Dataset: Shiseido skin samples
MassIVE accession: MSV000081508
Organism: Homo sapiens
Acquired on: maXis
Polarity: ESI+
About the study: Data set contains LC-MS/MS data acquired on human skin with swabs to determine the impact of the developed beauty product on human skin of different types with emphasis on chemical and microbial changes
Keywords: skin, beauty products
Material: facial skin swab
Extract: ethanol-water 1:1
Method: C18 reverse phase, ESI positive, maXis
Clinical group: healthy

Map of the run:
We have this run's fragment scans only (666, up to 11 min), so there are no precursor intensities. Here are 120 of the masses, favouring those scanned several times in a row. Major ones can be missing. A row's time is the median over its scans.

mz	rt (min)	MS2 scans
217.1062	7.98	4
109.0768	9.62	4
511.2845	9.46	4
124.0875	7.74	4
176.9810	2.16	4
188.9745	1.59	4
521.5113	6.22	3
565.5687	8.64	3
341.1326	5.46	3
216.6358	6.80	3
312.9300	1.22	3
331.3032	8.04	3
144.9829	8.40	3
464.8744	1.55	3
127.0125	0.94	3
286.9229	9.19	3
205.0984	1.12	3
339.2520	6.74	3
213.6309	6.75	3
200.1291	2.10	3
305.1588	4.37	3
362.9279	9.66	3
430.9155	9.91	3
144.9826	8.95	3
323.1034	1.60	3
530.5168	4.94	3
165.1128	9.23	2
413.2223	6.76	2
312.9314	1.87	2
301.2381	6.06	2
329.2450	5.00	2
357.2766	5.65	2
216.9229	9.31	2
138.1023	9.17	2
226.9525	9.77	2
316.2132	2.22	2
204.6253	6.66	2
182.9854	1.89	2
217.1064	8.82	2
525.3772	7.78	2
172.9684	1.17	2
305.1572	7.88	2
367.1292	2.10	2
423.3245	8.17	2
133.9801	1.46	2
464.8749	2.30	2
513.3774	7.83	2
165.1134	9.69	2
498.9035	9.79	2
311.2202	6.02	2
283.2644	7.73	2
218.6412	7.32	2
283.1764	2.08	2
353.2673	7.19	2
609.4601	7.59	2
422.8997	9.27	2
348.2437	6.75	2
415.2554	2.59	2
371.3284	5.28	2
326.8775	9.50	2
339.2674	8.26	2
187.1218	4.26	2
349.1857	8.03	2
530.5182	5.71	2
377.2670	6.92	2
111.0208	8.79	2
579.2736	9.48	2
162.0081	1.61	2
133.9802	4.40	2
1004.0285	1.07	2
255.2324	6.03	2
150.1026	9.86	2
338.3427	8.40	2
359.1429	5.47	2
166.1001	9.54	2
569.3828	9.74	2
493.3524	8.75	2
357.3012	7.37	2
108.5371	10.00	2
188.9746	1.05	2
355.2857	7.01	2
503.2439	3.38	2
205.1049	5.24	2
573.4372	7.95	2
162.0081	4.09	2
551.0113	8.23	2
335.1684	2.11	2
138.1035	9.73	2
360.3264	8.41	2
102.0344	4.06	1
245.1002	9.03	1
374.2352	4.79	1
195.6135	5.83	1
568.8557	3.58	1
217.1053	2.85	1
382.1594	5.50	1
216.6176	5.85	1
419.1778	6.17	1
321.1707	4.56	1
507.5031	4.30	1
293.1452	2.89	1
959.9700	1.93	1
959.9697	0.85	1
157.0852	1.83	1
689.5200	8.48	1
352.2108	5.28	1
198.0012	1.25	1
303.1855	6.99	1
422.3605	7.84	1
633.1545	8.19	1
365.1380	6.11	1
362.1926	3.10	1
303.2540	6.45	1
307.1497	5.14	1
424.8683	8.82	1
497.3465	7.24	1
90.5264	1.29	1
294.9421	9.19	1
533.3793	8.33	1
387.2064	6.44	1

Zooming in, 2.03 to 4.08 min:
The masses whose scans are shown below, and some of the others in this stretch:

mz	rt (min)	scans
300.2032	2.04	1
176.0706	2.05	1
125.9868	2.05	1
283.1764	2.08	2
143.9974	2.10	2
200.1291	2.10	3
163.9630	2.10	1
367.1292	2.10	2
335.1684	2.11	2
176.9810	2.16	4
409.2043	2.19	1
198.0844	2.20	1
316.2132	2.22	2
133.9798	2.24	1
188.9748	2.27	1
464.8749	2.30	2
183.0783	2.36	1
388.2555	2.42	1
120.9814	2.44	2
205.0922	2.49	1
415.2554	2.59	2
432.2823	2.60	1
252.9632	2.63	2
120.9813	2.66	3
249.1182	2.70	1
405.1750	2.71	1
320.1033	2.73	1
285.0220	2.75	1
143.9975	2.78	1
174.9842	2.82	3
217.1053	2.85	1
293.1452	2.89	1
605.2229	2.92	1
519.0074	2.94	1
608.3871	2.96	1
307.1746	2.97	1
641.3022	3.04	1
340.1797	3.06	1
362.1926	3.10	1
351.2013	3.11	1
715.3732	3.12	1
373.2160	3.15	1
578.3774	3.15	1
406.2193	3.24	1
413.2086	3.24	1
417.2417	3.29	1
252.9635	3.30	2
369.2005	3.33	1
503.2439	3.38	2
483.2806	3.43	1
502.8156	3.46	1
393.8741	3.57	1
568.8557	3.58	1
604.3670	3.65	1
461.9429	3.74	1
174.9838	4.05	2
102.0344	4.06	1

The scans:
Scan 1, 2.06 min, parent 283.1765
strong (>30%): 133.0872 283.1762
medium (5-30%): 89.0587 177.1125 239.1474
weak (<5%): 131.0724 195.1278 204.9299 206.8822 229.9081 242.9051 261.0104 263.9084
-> C12H26O7, seen as [M+H]+; assigned to Hexaethylene glycol, OCCOCCOCCOCCOCCOCCO. Class: Organooxygen compounds.
Annotated peaks: 283.1762 = precursor; 239.1474 = C10H23O6+ (C2H4O lost); 177.1125 = C8H17O4+ (*CCOCCOCCOCCO); 133.0872 = C6H13O3+ (*CCOCCOCCO); 89.0587 = C4H9O2+ (*CCOCCO)
Possible structures for C12H26O7 [M+H]+ (probability): Hexaethylene glycol, OCCOCCOCCOCCOCCOCCO: 90%; other: 10%

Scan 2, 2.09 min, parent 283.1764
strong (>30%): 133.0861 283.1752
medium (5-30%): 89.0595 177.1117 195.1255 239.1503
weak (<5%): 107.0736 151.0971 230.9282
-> C12H26O7, seen as [M+H]+; assigned to Hexaethylene glycol, OCCOCCOCCOCCOCCOCCO. Class: Organooxygen compounds.
Annotated peaks: 283.1752 = precursor; 239.1503 = C10H23O6+ (C2H4O lost); 177.1117 = C8H17O4+ (*CCOCCOCCOCCO); 151.0971 = C6H15O4+ (*OCCOCCOCCO); 133.0861 = C6H13O3+ (*CCOCCOCCO); 89.0595 = C4H9O2+ (*CCOCCO)
Possible structures for C12H26O7 [M+H]+ (probability): Hexaethylene glycol, OCCOCCOCCOCCOCCOCCO: 94%; other: 6%

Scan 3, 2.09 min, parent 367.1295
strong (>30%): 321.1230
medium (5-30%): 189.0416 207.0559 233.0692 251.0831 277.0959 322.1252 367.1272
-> Ranked ion formulas (unconfirmed): C18H18F3N2O3+ 0.09. Mass differences fit CH2O2 to 321.1230.

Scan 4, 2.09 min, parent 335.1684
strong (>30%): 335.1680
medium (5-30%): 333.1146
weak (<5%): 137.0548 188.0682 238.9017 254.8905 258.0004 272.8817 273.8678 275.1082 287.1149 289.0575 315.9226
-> The ion is C13H28NaO8+. This ion alone may not settle the call.

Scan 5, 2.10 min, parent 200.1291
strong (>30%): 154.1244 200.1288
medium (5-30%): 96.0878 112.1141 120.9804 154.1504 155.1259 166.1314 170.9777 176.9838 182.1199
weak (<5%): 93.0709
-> C10H18NO3+; most likely C10H17NO3 as [M+H]+. No structure assigned. Class: Carboxylic acids and derivatives. This scan alone may not settle the call.
Annotated peaks: 200.1288 = precursor; 182.1199 = C10H16NO2+ (H2O lost); 154.1244 = C9H16NO+ (CH2O2 lost); 93.0709 = C7H9+ (C3H9NO3 lost)
Possible structures for C10H17NO3 [M+H]+ (probability): 4-(acetamidomethyl)cyclohexane-1-carboxylic acid, CC(=O)NCC1CCC(C(=O)O)CC1: 25%; 1-acetamido-4-methylcyclohexane-1-carboxylic acid, CC(=O)NC1(C(=O)O)CCC(C)CC1: 6%; 2-acetamido-2-cyclohexylacetic acid, CC(=O)NC(C(=O)O)C1CCCCC1: 5%; other: 64%

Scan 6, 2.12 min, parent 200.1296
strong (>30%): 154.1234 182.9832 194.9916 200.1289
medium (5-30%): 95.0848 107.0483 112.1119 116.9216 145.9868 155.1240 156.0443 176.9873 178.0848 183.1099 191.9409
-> Best ion formula, uncertain: C10H18NO3+.

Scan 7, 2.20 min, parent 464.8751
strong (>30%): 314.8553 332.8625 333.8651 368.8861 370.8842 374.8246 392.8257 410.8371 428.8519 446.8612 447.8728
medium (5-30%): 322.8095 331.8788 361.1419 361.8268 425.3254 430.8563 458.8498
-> Mass differences fit H2O to 446.8612, 2 H2O to 428.8519.

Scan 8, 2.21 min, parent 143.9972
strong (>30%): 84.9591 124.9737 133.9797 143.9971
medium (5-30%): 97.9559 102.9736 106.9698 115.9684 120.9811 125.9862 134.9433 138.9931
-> Likely inorganic or metal-containing ion.

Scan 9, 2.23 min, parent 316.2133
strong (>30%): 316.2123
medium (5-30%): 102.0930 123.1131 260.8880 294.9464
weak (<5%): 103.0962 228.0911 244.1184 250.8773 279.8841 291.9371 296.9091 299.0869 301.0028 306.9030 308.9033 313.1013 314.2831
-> Best ion formula, uncertain: C16H30NO5+. This scan alone may not settle the call.

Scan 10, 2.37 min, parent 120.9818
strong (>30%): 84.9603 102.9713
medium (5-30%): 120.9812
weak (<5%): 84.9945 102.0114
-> Likely inorganic or metal-containing ion. This scan alone may not settle the call.

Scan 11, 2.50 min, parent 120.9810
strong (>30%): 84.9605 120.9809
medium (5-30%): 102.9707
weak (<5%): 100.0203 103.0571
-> Likely inorganic or metal-containing ion. This scan alone may not settle the call.

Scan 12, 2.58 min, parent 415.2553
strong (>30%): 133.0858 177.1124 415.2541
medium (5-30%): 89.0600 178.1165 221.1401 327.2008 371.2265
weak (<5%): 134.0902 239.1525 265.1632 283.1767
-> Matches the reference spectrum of Nonaethylene glycol. Formula C18H38O10, ion [M+H]+, structure C(COCCOCCOCCO)OCCOCCOCCOCCOCCO. Compound class: Organic oxygen compounds / Organooxygen compounds.
Annotated peaks: 415.2541 = precursor; 371.2265 = C16H35O9+ (C2H4O lost); 327.2008 = C14H31O8+ (*OCCOCCOCCOCCOCCOCCOCCO); 283.1767 = C12H27O7+ (*OCCOCCOCCOCCOCCOCCO); 265.1632 = C12H25O6+ (*CCOCCOCCOCCOCCOCCO); 221.1401 = C10H21O5+ (*CCOCCOCCOCCOCCO); 177.1124 = C8H17O4+ (*CCOCCOCCOCCO); 133.0858 = C6H13O3+ (*CCOCCOCCO); 89.0600 = C4H9O2+ (*CCOCCO)

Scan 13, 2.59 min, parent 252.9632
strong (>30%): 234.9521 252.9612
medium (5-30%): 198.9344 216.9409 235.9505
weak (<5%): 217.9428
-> Likely inorganic or metal-containing ion.

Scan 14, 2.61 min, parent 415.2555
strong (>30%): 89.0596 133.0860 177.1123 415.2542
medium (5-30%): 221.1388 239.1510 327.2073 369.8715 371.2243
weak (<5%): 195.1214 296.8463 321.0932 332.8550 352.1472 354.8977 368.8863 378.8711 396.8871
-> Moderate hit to Nonaethylene glycol, OCCOCCOCCOCCOCCOCCOCCOCCOCCO; C18H38O10 as [M+H]+. The formula is firmer than the structure. Class: Organic oxygen compounds / Organooxygen compounds.
Annotated peaks: 415.2542 = precursor; 371.2243 = C16H35O9+ (C2H4O lost); 239.1510 = C10H23O6+ (C8H16O4 lost); 221.1388 = C10H21O5+ (C8H18O5 lost); 195.1214 = C8H19O5+; 177.1123 = C8H17O4+; 133.0860 = C6H13O3+; 89.0596 = C4H9O2+

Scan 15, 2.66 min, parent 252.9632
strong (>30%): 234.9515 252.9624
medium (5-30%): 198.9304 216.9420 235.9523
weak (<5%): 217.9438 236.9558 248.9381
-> Likely inorganic or metal-containing ion.

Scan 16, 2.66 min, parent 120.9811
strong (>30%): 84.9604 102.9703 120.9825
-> Likely inorganic or metal-containing ion. This scan alone may not settle the call.

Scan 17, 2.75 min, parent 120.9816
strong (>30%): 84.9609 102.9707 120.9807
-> Likely inorganic or metal-containing ion. This scan alone may not settle the call.

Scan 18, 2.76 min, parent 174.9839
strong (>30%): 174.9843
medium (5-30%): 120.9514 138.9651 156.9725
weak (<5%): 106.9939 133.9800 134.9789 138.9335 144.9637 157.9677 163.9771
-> Likely inorganic or metal-containing ion.

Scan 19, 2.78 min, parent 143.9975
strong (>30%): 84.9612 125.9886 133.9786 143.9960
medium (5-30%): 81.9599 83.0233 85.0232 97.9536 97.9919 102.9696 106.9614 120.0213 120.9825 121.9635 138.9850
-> Likely inorganic or metal-containing ion. This scan alone may not settle the call.

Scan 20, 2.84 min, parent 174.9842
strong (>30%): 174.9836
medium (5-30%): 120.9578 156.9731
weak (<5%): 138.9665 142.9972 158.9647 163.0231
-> Likely inorganic or metal-containing ion.

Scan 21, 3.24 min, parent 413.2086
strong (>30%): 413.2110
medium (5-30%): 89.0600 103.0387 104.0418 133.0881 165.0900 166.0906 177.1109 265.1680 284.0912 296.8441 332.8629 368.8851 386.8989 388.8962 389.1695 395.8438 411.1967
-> Unassigned.

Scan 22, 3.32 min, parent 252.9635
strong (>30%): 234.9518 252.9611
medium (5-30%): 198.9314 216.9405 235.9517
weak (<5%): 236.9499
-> Likely inorganic or metal-containing ion.

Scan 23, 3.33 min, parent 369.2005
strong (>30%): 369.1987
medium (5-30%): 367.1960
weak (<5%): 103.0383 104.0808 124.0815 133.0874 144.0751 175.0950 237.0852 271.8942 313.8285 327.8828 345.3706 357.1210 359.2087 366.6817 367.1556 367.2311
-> Unassigned.

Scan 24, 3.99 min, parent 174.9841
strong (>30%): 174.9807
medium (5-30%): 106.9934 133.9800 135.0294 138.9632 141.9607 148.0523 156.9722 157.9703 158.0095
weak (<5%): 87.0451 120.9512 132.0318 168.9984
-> Likely inorganic or metal-containing ion. This scan alone may not settle the call.

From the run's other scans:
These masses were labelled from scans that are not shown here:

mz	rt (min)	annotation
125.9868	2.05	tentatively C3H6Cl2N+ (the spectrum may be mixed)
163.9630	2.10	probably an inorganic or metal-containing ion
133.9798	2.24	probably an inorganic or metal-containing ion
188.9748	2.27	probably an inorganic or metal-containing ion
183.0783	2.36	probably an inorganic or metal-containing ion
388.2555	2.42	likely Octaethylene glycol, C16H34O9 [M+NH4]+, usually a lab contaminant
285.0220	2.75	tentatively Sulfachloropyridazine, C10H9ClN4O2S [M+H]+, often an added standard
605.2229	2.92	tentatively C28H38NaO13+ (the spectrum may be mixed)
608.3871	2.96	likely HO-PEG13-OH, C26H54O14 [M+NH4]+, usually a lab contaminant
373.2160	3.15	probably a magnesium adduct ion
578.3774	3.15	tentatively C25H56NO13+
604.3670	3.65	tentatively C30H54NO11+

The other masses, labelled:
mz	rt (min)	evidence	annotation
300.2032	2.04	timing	probably [M+NH4]+ of the molecule that gives 283.1764 (Hexaethylene glycol), usually a lab contaminant
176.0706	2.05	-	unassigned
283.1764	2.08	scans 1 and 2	Hexaethylene glycol, C12H26O7 [M+H]+, usually a lab contaminant
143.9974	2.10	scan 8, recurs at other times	probably an inorganic or metal-containing ion (perhaps background, or a peak's tail)
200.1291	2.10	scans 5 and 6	probably C10H17NO3 [M+H]+
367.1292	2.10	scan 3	unassigned
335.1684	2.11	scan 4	probably C13H28NaO8+
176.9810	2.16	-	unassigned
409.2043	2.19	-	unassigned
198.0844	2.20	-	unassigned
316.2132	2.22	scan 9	tentatively C16H30NO5+
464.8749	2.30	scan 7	unassigned
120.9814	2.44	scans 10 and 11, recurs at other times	probably an inorganic or metal-containing ion (perhaps background, or a peak's tail)
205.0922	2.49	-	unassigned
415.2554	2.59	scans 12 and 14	putatively Nonaethylene glycol, C18H38O10 [M+H]+, usually a lab contaminant
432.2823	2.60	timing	probably [M+NH4]+ of the molecule that gives 415.2554 (putatively Nonaethylene glycol), usually a lab contaminant
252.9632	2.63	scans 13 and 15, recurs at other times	probably an inorganic or metal-containing ion (perhaps background, or a peak's tail)
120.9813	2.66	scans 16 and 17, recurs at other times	probably an inorganic or metal-containing ion (perhaps background, or a peak's tail)
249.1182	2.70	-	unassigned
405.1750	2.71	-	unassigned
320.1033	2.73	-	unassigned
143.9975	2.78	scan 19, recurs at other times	probably an inorganic or metal-containing ion (perhaps background, or a peak's tail)
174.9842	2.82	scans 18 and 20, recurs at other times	probably an inorganic or metal-containing ion (perhaps background, or a peak's tail)
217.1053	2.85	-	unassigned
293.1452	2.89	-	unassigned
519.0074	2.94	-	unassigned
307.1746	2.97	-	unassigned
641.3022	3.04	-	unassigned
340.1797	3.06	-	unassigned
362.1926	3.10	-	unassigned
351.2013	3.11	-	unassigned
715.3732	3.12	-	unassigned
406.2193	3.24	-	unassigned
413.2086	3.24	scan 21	unassigned
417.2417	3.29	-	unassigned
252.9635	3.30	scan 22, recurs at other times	probably an inorganic or metal-containing ion (perhaps background, or a peak's tail)
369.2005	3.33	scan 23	unassigned
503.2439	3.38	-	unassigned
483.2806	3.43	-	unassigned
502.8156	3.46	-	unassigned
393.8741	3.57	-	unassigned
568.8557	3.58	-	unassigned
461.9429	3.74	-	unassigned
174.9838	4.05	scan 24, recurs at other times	probably an inorganic or metal-containing ion (perhaps background, or a peak's tail)
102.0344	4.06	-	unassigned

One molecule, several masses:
- At 2.08 min, 2 masses probably come from one molecule, Hexaethylene glycol (C12H26O7), usually a lab contaminant: 283.1764 [M+H]+ and 300.2032 [M+NH4]+.
- At 2.59 min, 2 masses probably come from one molecule, putatively Nonaethylene glycol (C18H38O10), usually a lab contaminant: 415.2554 [M+H]+ and 432.2823 [M+NH4]+.